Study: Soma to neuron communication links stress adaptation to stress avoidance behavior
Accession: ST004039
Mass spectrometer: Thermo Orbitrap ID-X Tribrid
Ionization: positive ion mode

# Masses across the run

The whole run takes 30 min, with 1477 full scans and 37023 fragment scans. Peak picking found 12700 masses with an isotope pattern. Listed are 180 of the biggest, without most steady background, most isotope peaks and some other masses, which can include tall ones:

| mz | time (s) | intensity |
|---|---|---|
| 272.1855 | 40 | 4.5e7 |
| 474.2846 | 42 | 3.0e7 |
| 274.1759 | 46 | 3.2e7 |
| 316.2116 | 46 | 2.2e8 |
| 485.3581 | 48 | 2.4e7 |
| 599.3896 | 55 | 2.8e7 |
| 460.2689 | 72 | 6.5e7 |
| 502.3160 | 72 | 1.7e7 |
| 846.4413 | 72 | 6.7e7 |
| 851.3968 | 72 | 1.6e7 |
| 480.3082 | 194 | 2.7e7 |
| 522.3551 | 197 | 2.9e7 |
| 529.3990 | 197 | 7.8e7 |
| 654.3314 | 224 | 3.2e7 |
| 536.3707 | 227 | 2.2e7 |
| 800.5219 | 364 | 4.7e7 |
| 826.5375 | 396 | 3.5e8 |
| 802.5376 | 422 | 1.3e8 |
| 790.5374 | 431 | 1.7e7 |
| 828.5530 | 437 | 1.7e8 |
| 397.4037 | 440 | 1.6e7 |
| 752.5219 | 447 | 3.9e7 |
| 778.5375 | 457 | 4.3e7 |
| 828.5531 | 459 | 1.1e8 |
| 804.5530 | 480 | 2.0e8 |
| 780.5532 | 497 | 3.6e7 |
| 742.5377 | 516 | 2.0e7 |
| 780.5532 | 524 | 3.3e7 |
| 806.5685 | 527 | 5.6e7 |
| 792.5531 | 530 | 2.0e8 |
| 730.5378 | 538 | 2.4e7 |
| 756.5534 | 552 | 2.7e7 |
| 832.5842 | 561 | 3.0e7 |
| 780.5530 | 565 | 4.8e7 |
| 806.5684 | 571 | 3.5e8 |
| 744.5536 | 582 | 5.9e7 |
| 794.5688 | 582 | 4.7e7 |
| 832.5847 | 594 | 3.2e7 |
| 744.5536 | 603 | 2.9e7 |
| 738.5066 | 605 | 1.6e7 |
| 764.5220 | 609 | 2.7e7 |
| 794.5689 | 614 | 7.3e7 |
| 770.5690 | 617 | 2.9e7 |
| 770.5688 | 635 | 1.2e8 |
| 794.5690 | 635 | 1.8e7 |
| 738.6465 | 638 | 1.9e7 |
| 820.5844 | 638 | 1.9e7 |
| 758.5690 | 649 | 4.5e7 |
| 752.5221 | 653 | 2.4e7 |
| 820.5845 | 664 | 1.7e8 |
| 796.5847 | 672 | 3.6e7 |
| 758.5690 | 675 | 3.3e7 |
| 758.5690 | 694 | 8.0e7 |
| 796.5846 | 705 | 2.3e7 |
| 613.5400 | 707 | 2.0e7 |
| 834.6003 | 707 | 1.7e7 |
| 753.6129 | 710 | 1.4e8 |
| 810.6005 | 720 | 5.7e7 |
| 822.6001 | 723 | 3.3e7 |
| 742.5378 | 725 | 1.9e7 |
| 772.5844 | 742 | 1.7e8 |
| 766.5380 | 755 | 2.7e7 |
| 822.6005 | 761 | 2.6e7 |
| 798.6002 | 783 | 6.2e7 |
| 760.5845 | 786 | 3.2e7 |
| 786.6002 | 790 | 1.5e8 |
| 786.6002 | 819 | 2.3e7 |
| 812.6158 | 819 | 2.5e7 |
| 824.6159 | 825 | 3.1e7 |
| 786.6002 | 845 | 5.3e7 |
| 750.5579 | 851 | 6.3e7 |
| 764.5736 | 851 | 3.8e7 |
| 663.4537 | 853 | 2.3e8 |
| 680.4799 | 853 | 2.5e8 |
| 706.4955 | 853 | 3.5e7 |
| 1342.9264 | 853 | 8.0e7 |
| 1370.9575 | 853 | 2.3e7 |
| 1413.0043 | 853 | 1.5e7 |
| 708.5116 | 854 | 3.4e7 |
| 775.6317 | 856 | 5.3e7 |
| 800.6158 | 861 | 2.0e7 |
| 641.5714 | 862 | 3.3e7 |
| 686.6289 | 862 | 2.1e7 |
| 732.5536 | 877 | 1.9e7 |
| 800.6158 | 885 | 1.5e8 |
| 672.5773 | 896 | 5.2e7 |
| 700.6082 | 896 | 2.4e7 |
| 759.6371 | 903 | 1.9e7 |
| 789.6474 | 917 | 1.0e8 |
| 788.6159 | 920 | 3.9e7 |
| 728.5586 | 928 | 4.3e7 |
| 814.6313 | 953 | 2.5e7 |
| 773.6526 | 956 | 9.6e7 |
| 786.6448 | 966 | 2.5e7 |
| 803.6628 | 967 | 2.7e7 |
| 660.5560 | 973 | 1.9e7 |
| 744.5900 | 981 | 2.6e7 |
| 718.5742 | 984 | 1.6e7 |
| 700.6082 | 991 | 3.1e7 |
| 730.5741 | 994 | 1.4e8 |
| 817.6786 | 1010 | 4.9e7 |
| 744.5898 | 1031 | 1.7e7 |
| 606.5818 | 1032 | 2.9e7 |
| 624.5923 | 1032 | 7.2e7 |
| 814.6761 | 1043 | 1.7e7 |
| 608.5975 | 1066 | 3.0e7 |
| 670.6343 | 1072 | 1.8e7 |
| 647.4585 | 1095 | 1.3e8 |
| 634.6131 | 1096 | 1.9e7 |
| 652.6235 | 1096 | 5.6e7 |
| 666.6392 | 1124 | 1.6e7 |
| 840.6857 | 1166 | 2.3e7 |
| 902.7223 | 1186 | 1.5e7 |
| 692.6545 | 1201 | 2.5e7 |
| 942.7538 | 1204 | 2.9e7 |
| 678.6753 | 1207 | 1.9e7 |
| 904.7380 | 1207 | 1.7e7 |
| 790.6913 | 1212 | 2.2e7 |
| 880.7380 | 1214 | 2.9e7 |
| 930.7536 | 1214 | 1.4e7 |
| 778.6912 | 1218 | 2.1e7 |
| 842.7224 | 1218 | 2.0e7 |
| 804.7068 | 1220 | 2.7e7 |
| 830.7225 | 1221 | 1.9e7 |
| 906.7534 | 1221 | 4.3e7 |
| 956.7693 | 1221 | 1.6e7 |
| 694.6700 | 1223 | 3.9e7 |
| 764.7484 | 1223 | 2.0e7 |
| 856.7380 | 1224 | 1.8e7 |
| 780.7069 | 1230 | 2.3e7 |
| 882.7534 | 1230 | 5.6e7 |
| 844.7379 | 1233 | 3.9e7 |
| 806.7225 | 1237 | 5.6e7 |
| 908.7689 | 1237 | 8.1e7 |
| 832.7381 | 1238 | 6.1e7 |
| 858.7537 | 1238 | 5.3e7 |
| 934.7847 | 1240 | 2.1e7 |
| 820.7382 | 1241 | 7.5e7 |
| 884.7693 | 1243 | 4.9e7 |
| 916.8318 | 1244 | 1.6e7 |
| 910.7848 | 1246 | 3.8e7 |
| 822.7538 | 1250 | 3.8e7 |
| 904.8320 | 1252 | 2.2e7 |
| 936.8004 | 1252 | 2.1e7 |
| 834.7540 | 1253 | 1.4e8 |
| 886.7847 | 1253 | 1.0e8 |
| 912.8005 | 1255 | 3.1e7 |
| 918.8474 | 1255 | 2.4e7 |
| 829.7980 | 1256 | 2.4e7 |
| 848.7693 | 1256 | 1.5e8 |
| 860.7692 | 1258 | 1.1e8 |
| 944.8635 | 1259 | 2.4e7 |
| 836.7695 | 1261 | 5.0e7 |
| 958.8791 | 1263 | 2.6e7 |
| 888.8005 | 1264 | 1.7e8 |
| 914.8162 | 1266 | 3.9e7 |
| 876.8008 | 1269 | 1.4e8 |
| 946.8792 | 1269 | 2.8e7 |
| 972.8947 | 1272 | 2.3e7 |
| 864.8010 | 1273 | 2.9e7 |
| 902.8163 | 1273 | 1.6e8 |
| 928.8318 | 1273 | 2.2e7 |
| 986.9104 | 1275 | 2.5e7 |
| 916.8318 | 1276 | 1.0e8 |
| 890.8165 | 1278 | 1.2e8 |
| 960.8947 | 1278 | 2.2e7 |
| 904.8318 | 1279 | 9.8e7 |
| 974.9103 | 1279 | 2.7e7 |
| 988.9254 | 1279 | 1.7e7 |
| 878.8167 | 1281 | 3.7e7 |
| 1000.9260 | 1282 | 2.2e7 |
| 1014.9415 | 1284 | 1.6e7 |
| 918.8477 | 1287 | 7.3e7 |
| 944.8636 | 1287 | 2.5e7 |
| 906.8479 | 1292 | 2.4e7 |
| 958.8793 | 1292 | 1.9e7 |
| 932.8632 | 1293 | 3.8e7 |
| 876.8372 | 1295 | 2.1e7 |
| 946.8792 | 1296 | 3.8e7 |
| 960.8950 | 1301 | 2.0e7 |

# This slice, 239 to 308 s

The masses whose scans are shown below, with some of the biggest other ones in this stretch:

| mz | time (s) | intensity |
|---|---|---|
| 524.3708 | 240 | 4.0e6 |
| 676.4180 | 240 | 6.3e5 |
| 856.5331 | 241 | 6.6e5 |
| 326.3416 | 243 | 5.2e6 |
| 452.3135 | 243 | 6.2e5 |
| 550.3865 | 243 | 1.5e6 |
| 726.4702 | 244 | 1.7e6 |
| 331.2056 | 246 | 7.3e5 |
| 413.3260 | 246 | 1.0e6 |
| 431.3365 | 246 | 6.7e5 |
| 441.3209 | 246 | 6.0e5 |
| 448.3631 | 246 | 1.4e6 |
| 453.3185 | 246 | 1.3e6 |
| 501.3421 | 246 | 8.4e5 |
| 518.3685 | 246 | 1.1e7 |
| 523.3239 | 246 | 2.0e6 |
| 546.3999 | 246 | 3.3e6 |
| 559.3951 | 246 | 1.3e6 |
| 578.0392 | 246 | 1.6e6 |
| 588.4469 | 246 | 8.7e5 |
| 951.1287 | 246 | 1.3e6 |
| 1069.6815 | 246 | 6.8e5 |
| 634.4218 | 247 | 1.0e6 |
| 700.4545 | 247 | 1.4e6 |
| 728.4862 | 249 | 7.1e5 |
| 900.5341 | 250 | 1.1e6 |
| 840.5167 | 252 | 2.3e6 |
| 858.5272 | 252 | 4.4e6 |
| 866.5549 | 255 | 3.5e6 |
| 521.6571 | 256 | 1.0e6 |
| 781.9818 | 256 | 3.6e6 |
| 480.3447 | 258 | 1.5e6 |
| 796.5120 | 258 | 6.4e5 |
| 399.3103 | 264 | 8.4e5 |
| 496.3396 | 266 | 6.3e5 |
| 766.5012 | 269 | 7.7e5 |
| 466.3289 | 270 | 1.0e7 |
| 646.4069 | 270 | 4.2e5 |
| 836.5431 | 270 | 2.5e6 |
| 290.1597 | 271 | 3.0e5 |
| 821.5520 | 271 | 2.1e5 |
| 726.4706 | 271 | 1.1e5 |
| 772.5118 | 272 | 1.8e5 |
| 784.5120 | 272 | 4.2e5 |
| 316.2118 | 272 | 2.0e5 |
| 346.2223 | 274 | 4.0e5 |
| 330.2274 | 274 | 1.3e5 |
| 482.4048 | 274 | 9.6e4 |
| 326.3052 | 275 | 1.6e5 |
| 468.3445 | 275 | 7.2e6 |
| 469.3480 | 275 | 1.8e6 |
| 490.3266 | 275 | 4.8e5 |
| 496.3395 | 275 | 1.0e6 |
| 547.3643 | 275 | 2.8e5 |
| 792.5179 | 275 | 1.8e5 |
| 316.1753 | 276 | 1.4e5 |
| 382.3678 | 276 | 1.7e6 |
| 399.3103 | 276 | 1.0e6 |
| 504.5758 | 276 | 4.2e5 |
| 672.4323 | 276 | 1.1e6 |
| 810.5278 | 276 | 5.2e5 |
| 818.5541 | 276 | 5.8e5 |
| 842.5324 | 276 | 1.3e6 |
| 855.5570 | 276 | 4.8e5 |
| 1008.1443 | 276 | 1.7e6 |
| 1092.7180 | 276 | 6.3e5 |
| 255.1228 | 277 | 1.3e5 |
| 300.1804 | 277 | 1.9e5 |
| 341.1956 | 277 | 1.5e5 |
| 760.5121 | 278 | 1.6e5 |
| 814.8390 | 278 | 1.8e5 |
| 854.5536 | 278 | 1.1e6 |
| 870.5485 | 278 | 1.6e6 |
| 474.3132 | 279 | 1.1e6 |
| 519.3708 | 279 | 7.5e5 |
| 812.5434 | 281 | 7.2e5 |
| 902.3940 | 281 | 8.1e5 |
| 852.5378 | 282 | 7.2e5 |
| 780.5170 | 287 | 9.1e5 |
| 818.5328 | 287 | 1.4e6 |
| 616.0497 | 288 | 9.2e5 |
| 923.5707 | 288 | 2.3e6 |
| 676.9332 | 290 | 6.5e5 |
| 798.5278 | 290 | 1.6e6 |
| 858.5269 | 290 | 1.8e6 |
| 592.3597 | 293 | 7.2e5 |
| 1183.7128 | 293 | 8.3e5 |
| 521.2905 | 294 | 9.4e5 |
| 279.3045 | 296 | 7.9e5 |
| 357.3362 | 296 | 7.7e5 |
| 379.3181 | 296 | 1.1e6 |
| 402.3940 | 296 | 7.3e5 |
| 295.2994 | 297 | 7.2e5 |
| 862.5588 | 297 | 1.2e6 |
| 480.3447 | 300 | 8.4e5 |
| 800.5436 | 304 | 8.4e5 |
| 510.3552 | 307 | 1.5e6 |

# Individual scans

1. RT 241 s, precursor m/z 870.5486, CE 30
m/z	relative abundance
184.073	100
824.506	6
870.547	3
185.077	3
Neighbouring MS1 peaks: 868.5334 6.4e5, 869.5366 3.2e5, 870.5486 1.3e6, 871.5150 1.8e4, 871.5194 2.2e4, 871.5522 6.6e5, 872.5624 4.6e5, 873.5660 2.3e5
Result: Ion formula probably C46H81NO12P+.
Ranked candidates for C46H81NO12P [M+H]+: CCCCCC(O)C=CC1C(=O)CC(O)C1CCCCCCC(=O)OCC(COP(=O)(O)OCC[N+](C)(C)C)OC(=O)CCCCCCCCc1oc(CCC)c(C)c1C: 0.06 | CCCCCC(O)C=CC1C(=O)CC(O)C1CCCCCCC(=O)OC(COC(=O)CCCCCCCCc1oc(CCC)c(C)c1C)COP(=O)(O)OCC[N+](C)(C)C: 0.06 | not listed: 0.88

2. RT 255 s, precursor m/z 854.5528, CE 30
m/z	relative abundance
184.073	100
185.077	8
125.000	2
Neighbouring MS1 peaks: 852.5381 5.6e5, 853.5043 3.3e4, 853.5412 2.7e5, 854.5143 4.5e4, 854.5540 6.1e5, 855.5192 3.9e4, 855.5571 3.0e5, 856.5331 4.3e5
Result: Ion formula probably C46H81NO11P+.

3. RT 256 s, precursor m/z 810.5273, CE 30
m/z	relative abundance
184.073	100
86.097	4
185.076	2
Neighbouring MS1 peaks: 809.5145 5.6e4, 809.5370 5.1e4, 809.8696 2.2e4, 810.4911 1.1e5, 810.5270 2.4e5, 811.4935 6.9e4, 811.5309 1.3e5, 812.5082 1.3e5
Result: Likely formula C44H76NO10P ([M+H]+, ion C44H77NO10P+).
Ranked candidates: CCCCCCCCCCCCCCCC(=O)OCC(COP(=O)([O-])OCC[N+](C)(C)C)OC(=O)CCCC=CCC1C=CC(=O)C1=CC1OC1CCCCC as [M+H]+: 0.04 | CCCCCC=CC=CC(=O)CCCCCCCC(=O)OC(COC(=O)CCCCCCCCc1oc(CCC)c(C)c1C)COP(=O)(O)OCC[N+](C)(C)C as [M+H]+: 0.03 | CCC=CCC(O)C=CC=CCCCCCCCC(=O)OC(COC(=O)CCCCCCCCc1oc(CCC)c(C)c1C)COP(=O)(O)OCC[N+](C)(C)C as [M+H]+: 0.03 | CCC=CCC(O)C=CC=CCCCCCCCC(=O)OCC(COP(=O)(O)OCC[N+](C)(C)C)OC(=O)CCCCCCCCc1oc(CCC)c(C)c1C as [M+H]+: 0.03 | not listed: 0.87

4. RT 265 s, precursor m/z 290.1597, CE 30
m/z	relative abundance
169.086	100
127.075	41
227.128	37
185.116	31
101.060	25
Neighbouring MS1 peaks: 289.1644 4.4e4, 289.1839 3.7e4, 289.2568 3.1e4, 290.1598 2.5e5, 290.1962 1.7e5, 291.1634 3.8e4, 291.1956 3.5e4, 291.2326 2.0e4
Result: Assigned ions: 227.128 C12H19O4+, 185.116 C10H17O3+, 169.086 C9H13O3+, 127.075 C7H11O2+, 101.060 C5H9O2+. Likely formula C13H20O6 ([M+NH4]+, ion C13H24NO6+).

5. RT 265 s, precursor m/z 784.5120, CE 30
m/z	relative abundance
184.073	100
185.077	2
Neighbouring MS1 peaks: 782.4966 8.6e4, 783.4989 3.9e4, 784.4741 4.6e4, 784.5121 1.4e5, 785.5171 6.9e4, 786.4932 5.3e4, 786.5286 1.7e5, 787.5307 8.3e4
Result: A weak lead: PC 34:5;O2, C42H74NO10P, [M+H]+.

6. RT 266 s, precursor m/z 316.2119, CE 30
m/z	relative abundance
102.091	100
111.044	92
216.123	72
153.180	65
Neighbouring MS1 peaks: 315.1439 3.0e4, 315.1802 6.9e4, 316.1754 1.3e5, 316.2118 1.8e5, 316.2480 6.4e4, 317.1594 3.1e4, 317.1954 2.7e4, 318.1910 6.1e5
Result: Ion formula probably C16H30NO5+. The spectrum may be mixed.
Ranked candidates for C16H29NO5 [M+H]+: COC(=O)CCC(=O)OCCN1C(C)(C)CC(O)CC1(C)C: 0.18 | not listed: 0.82

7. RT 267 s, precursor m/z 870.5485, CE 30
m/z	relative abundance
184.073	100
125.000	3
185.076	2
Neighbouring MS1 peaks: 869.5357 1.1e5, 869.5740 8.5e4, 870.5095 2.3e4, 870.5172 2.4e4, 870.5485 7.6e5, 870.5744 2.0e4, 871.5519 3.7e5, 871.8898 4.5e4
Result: Ion formula probably C46H81NO12P+.
Ranked candidates for C46H81NO12P [M+H]+: CCCCCC(O)C=CC1C(=O)CC(O)C1CCCCCCC(=O)OCC(COP(=O)(O)OCC[N+](C)(C)C)OC(=O)CCCCCCCCc1oc(CCC)c(C)c1C: 0.06 | CCCCCC(O)C=CC1C(=O)CC(O)C1CCCCCCC(=O)OC(COC(=O)CCCCCCCCc1oc(CCC)c(C)c1C)COP(=O)(O)OCC[N+](C)(C)C: 0.06 | not listed: 0.88

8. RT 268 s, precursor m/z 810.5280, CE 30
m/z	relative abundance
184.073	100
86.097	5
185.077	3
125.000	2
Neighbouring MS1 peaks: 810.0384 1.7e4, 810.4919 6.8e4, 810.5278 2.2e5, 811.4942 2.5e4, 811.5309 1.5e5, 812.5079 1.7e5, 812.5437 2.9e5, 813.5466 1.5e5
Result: Likely formula C44H76NO10P ([M+H]+, ion C44H77NO10P+).
Ranked candidates: CCCCCCCCCCCCCCCC(=O)OCC(COP(=O)([O-])OCC[N+](C)(C)C)OC(=O)CCCC=CCC1C=CC(=O)C1=CC1OC1CCCCC as [M+H]+: 0.04 | CCCCCC=CC=CC(=O)CCCCCCCC(=O)OC(COC(=O)CCCCCCCCc1oc(CCC)c(C)c1C)COP(=O)(O)OCC[N+](C)(C)C as [M+H]+: 0.03 | CCC=CCC(O)C=CC=CCCCCCCCC(=O)OC(COC(=O)CCCCCCCCc1oc(CCC)c(C)c1C)COP(=O)(O)OCC[N+](C)(C)C as [M+H]+: 0.03 | CCC=CCC(O)C=CC=CCCCCCCCC(=O)OCC(COP(=O)(O)OCC[N+](C)(C)C)OC(=O)CCCCCCCCc1oc(CCC)c(C)c1C as [M+H]+: 0.03 | not listed: 0.87

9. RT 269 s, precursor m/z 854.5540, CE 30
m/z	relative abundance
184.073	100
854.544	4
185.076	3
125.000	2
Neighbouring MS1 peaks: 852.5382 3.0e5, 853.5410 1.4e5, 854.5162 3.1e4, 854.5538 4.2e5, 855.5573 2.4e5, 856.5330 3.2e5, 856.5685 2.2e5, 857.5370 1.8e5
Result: Ion formula probably C46H81NO11P+.

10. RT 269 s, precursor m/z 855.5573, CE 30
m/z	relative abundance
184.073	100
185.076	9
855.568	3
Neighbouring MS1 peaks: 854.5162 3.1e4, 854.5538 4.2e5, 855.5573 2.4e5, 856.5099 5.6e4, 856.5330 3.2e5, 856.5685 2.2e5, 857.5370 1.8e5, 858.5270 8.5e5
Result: Ion formula probably C46H81NO11P+. The selected precursor is its M+1 isotope peak.

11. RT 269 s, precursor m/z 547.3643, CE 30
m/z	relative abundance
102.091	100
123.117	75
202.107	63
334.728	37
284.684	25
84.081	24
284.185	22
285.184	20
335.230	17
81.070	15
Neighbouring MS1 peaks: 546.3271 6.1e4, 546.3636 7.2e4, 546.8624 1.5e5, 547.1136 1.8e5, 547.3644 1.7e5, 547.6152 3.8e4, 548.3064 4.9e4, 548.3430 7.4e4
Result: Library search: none. No formula scored well. Fragments with one fitting formula: 123.117 C9H15+, 102.091 C5H12NO+, 84.081 C5H10N+, 81.070 C6H9+. Commonly read as 84.081 (lysine or pipecolate immonium), though other structures fit. The spectrum may be mixed.

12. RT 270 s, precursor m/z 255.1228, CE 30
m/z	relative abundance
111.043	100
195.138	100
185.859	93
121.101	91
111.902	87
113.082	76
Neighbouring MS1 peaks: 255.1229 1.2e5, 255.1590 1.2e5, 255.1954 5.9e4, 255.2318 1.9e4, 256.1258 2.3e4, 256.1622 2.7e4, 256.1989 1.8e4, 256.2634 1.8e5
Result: Ion formula probably C13H19O5+. This ion alone may not settle the call. The spectrum may be mixed.

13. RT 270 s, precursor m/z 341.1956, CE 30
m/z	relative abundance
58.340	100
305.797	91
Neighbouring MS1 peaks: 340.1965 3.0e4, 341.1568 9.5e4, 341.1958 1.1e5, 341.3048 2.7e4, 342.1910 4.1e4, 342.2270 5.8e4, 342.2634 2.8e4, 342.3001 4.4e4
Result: Ion formula probably C18H29O6+. This ion alone may not settle the call. Some main peaks are unassigned, so the spectrum may be mixed. The spectrum may be mixed.

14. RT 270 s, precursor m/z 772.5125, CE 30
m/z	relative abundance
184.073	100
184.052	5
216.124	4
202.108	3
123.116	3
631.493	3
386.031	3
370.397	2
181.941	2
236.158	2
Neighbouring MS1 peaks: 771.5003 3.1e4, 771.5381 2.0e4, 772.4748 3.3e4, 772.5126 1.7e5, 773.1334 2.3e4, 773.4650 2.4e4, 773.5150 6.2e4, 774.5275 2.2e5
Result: Likely formula C41H74NO10P ([M+H]+, ion C41H75NO10P+). Class: Glycerophospholipids.

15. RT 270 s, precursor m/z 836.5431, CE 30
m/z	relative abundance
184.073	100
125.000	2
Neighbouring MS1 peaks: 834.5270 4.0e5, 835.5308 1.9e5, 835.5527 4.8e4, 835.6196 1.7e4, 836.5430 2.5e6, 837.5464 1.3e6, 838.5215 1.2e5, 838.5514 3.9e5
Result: [M+H]+ of C46H78NO10P; a weak lead is CCCc1oc(CCCCCCCCC(=O)OCC(COP(=O)([O-])OCC[N+](C)(C)C)OC(=O)CCCC=CCC=CCC=CCC=CCCCCCO)c(C)c1C or something close to it.

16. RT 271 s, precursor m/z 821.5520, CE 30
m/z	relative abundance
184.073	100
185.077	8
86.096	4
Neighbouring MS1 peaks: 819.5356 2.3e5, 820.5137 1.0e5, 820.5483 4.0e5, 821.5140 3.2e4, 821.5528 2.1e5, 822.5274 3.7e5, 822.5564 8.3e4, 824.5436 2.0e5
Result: Probably PC 38:7;O, C46H78NO9P, as [M+H]+. The selected precursor is its M+1 isotope peak.

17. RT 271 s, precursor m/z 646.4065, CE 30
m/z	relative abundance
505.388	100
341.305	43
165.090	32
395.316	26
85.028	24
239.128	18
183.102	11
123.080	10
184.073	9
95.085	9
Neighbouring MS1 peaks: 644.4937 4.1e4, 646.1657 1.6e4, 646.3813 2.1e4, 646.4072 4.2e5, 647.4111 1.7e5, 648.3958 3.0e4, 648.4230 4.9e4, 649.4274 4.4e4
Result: Assigned product ions: 505.388 C31H53O5+, 341.305 C21H41O3+, 165.090 C10H13O2+. Ion formula probably C33H61NO9P+.

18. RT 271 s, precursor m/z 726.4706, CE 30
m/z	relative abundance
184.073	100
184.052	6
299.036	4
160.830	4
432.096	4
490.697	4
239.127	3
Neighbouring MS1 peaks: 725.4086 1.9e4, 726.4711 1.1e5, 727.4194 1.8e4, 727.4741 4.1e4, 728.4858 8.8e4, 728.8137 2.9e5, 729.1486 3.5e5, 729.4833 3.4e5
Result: A weak lead: PS O-33:5, C39H68NO9P, [M+H]+.

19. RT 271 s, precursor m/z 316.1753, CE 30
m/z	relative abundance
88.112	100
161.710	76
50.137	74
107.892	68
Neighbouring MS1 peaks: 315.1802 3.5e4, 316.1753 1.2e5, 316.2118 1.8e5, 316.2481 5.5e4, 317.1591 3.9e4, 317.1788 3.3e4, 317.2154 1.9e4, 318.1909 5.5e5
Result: The ion is C15H26NO6+. A better scan would help confirm this. The spectrum may be mixed.

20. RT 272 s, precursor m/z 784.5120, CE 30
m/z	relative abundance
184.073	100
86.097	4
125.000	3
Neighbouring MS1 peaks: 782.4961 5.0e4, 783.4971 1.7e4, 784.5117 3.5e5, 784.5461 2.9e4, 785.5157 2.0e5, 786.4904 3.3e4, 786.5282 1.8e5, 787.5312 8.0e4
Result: A weak lead: PC 34:5;O2, C42H74NO10P, [M+H]+.

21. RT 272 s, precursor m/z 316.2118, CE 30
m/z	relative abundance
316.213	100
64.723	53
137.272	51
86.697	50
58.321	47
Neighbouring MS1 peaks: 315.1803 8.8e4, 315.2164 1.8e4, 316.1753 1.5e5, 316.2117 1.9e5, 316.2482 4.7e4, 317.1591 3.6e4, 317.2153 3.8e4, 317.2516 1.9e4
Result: Ion formula probably C16H30NO5+. A better scan would help confirm this. Some main peaks are unassigned, so the spectrum may be mixed. The spectrum may be mixed.

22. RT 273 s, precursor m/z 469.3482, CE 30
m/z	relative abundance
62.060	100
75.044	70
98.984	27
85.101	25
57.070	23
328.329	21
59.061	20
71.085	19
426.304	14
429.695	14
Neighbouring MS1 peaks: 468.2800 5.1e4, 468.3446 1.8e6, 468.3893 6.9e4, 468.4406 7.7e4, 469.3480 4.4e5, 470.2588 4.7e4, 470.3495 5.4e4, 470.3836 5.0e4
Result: A weak lead: LPE O-18:0, C23H50NO6P, [M+H]+. The selected precursor is its M+1 isotope peak.

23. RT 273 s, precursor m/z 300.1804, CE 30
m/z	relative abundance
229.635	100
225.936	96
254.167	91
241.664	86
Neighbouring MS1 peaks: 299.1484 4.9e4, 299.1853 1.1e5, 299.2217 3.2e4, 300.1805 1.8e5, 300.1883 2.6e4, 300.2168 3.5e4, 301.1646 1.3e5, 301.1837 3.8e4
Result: Ion formula probably C15H26NO5+. A better scan would help confirm this. Some main peaks are unassigned, so the spectrum may be mixed.

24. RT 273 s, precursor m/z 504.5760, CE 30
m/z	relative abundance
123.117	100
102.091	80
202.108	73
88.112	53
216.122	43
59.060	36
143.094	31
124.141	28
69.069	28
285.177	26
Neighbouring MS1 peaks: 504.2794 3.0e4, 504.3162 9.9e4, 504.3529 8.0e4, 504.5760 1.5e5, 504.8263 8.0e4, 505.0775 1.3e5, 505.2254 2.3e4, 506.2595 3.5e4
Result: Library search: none. No formula scored well. Fragments with one fitting formula: 123.117 C9H15+, 102.091 C5H12NO+, 88.112 C5H14N+, 59.060 C2H7N2+. The spectrum may be mixed.

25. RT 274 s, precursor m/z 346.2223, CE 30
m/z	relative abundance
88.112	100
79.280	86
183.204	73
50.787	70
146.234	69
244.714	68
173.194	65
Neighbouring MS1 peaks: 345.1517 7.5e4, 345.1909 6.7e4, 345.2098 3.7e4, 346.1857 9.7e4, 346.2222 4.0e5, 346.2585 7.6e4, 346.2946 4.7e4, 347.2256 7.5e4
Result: Ion formula probably C17H32NO6+. A better scan would help confirm this. Some main peaks are unassigned, so the spectrum may be mixed.

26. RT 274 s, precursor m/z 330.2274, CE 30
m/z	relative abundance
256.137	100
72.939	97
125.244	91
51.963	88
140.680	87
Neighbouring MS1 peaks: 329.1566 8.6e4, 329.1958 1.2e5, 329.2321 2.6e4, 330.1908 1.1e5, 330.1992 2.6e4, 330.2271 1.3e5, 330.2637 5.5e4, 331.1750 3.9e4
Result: Ion formula probably C17H32NO5+. A better scan would help confirm this. Some main peaks are unassigned, so the spectrum may be mixed. The spectrum may be mixed.

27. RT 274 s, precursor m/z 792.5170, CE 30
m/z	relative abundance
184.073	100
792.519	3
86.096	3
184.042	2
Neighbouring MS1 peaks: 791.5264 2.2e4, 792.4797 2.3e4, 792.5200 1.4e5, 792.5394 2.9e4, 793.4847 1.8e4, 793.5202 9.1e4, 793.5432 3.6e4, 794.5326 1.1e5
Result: A weak lead: PC 36:7;O, C44H74NO9P, [M+H]+.

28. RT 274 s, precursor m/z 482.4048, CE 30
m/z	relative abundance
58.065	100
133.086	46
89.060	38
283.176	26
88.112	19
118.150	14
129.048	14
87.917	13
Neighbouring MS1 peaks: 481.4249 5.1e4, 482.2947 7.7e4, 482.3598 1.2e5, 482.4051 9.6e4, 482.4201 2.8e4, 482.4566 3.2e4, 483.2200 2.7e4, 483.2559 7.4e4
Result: Ion formula probably C25H56NO7+. The spectrum may be mixed.

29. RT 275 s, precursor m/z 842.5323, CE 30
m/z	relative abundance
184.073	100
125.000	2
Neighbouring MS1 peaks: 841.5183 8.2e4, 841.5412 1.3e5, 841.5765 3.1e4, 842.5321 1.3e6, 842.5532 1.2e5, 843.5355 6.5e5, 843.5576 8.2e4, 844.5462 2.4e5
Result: Ion formula probably C46H78NNaO9P+. This ion alone may not settle the call.

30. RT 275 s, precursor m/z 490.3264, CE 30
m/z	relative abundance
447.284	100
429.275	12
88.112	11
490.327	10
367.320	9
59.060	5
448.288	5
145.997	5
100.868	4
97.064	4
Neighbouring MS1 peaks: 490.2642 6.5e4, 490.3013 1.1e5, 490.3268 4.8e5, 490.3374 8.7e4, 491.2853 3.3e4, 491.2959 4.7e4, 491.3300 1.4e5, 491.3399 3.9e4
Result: Probably LPE O-18:0, C23H50NO6P, as [M+Na]+.

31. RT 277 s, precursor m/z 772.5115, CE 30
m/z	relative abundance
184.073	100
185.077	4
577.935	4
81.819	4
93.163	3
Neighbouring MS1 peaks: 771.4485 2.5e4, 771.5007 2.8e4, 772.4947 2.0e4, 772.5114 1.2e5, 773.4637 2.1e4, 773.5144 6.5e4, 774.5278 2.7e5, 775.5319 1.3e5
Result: Probably PS 35:3, C41H74NO10P, as [M+H]+.

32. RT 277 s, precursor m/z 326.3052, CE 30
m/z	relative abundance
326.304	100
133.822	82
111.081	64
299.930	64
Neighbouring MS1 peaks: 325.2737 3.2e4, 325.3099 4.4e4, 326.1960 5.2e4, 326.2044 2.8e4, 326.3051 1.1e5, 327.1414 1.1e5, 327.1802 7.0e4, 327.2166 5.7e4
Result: Ion formula probably C20H40NO2+. The spectrum may be mixed.

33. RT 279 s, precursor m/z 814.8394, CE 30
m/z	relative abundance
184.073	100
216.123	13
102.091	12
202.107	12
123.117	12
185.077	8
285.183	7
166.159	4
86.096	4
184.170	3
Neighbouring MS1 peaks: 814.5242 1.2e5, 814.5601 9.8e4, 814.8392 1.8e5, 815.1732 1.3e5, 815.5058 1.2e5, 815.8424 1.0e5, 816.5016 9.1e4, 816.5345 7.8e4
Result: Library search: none. No formula scored well. Fragments with one fitting formula: 123.117 C9H15+, 102.091 C5H12NO+. The spectrum may be mixed.

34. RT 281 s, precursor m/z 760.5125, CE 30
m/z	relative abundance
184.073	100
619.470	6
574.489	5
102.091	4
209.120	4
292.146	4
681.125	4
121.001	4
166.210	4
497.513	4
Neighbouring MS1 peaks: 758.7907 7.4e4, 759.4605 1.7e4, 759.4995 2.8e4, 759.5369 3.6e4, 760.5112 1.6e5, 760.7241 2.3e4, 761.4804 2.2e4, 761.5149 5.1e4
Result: Likely formula C40H74NO10P ([M+H]+, ion C40H75NO10P+).

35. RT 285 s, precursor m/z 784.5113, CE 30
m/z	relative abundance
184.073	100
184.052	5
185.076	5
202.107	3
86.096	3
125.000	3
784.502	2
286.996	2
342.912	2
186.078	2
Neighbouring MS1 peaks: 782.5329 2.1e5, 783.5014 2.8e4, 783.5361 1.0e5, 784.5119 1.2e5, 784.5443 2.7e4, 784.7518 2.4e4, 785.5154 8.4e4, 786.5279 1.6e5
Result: A weak lead: PC 34:5;O2, C42H74NO10P, [M+H]+.

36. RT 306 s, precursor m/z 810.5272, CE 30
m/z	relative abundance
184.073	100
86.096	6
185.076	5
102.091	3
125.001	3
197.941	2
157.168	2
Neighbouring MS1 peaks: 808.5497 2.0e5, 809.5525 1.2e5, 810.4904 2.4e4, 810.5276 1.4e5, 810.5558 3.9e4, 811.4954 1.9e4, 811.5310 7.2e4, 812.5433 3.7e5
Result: The ion is C44H77NO10P+. Class: Glycerophospholipids.
Ranked candidates: CCCCCCCCCCCCCCCC(=O)OCC(COP(=O)([O-])OCC[N+](C)(C)C)OC(=O)CCCC=CCC1C=CC(=O)C1=CC1OC1CCCCC as [M+H]+: 0.10 | CCCCCC(=O)C=CC=CCCCCCCCC(=O)OCC(COP(=O)(O)OCC[N+](C)(C)C)OC(=O)CCCCCCCCc1oc(CCC)c(C)c1C as [M+H]+: 0.09 | CCC=CCC(O)C=CC=CCCCCCCCC(=O)OC(COC(=O)CCCCCCCCc1oc(CCC)c(C)c1C)COP(=O)(O)OCC[N+](C)(C)C as [M+H]+: 0.07 | CCC=CCC=CC=CC(O)CCCCCCCC(=O)OC(COC(=O)CCCCCCCCc1oc(CCC)c(C)c1C)COP(=O)(O)OCC[N+](C)(C)C as [M+H]+: 0.07 | CCCCCC=CC=CC(=O)CCCCCCCC(=O)OCC(COP(=O)(O)OCC[N+](C)(C)C)OC(=O)CCCCCCCCc1oc(CCC)c(C)c1C as [M+H]+: 0.07 | not listed: 0.60

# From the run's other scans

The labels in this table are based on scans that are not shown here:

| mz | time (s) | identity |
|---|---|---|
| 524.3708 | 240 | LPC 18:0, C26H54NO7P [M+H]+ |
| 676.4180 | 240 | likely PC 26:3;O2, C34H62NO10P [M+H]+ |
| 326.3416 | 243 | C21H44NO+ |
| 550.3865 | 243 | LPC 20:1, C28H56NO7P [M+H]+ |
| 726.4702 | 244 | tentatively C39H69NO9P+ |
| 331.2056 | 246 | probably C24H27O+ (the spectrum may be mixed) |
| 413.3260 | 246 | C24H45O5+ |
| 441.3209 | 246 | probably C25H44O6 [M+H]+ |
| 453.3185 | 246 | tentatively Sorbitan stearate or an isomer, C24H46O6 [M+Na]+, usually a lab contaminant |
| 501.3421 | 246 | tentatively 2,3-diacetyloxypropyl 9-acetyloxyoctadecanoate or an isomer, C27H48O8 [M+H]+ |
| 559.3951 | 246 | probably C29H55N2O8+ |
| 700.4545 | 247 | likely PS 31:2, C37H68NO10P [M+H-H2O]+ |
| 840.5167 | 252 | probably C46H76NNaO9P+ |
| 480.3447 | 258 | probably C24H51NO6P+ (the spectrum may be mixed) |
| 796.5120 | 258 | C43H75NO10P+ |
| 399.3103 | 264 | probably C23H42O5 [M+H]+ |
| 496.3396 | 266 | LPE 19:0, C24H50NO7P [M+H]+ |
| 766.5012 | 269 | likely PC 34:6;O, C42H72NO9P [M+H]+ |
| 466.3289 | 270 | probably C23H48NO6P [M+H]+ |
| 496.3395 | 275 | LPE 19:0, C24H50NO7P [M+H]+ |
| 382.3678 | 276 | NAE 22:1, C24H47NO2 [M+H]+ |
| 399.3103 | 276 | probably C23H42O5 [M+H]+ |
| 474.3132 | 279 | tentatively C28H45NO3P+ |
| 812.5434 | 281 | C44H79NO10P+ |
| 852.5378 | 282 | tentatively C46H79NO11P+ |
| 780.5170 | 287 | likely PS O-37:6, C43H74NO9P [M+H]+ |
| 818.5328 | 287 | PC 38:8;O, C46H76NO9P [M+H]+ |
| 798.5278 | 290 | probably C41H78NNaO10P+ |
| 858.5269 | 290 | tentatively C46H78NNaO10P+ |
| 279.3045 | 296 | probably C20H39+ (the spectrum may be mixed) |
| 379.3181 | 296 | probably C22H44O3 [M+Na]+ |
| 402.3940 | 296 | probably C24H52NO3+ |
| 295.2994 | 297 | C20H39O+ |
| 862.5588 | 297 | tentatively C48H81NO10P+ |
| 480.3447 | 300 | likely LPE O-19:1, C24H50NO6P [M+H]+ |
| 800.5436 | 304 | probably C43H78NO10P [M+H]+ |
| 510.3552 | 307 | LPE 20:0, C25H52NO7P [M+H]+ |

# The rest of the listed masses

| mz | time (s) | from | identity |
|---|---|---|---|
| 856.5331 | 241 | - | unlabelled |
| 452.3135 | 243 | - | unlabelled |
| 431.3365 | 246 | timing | probably [M+H]+ of the molecule that gives 453.3185 (tentatively Sorbitan stearate or an isomer), usually a lab contaminant |
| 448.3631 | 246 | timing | probably [M+NH4]+ of the molecule that gives 453.3185 (tentatively Sorbitan stearate or an isomer), usually a lab contaminant |
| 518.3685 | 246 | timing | probably [M+NH4]+ of the molecule that gives 501.3421 (C27H48O8) |
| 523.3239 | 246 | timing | probably [M+Na]+ of the molecule that gives 501.3421 (C27H48O8) |
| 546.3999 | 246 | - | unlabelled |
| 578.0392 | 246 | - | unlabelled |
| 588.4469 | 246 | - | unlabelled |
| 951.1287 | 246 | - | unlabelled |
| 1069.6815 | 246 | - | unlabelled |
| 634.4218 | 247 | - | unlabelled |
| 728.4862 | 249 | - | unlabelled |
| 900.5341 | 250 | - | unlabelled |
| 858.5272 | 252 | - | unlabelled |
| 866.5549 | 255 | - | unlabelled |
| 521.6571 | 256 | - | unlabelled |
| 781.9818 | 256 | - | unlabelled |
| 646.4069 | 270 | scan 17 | tentatively C33H61NO9P+ |
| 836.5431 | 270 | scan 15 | tentatively CCCc1oc(CCCCCCCCC(=O)OCC(COP(=O)([O-])OCC[N+](C)(C)C)OC(=O)CCCC=CCC=CCC=CCC=CCCCCCO)c(C)c1C or an isomer, C46H78NO10P [M+H]+ |
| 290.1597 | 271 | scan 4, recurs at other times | probably C13H20O6 [M+NH4]+ (perhaps background, or a peak's tail) |
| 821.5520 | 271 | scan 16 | perhaps an isotope peak of C46H79NO9P+ |
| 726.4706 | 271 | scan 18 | tentatively PS O-33:5, C39H68NO9P [M+H]+ |
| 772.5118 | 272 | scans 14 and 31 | likely PS 35:3, C41H74NO10P [M+H]+ |
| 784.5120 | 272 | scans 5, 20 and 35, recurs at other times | tentatively PC 34:5;O2, C42H74NO10P [M+H]+ (perhaps background, or a peak's tail) |
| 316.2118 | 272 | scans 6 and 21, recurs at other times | tentatively C16H30NO5+ (the spectrum may be mixed) (perhaps background, or a peak's tail) |
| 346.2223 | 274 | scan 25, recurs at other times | tentatively C17H32NO6+ (the spectrum may be mixed) (perhaps background, or a peak's tail) |
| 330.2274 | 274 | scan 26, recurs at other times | tentatively C17H32NO5+ (the spectrum may be mixed) (perhaps background, or a peak's tail) |
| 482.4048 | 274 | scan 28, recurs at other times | tentatively C25H56NO7+ (the spectrum may be mixed) (perhaps background, or a peak's tail) |
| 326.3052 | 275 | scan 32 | tentatively C20H40NO2+ (the spectrum may be mixed) |
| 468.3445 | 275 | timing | probably [M+H]+ of the molecule that gives 490.3266 (likely LPE O-18:0) |
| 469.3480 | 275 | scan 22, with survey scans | probably an isotope peak of 468.3445 |
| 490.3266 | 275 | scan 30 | likely LPE O-18:0, C23H50NO6P [M+Na]+ |
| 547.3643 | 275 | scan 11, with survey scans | probably an isotope peak of 546.8624 |
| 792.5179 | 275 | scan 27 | tentatively PC 36:7;O, C44H74NO9P [M+H]+ |
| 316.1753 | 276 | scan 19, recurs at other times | probably C15H26NO6+ (the spectrum may be mixed) (perhaps background, or a peak's tail) |
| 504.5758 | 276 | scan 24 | unlabelled |
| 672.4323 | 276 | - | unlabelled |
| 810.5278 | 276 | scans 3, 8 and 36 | probably C44H76NO10P [M+H]+ |
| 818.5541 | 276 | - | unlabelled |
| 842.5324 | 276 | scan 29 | tentatively C46H78NNaO9P+ |
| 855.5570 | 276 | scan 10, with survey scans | probably an isotope peak of 854.5536 |
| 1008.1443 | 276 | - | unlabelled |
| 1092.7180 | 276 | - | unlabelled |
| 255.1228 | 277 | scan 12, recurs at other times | tentatively C13H19O5+ (the spectrum may be mixed) (perhaps background, or a peak's tail) |
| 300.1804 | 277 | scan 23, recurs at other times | tentatively C15H26NO5+ (the spectrum may be mixed) (perhaps background, or a peak's tail) |
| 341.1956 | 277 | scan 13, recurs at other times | tentatively C18H29O6+ (the spectrum may be mixed) (perhaps background, or a peak's tail) |
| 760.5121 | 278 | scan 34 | probably C40H74NO10P [M+H]+ |
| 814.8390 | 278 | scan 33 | unlabelled |
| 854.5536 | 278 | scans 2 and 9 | tentatively C46H81NO11P+ |
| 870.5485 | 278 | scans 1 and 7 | tentatively C46H81NO12P+ |
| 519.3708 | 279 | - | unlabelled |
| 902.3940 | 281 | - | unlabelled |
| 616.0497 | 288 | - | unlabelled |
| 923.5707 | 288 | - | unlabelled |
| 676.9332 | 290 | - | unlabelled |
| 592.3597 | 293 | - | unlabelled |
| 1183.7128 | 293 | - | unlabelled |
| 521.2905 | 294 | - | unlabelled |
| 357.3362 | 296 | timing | probably [M+H]+ of the molecule that gives 379.3181 (C22H44O3) |

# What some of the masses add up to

- At 246 s, 3 masses probably come from one molecule, tentatively Sorbitan stearate or an isomer (C24H46O6), usually a lab contaminant: 453.3185 [M+Na]+, 431.3365 [M+H]+ and 448.3631 [M+NH4]+.
- At 246 s, 3 masses probably come from one molecule, tentatively 2,3-diacetyloxypropyl 9-acetyloxyoctadecanoate or an isomer (C27H48O8): 501.3421 [M+H]+, 523.3239 [M+Na]+ and 518.3685 [M+NH4]+.
- At 275 s, 2 masses probably come from one molecule, likely LPE O-18:0 (C23H50NO6P): 490.3266 [M+Na]+ and 468.3445 [M+H]+.
- At 296 s, 2 masses probably come from one molecule, C22H44O3: 379.3181 [M+Na]+ and 357.3362 [M+H]+.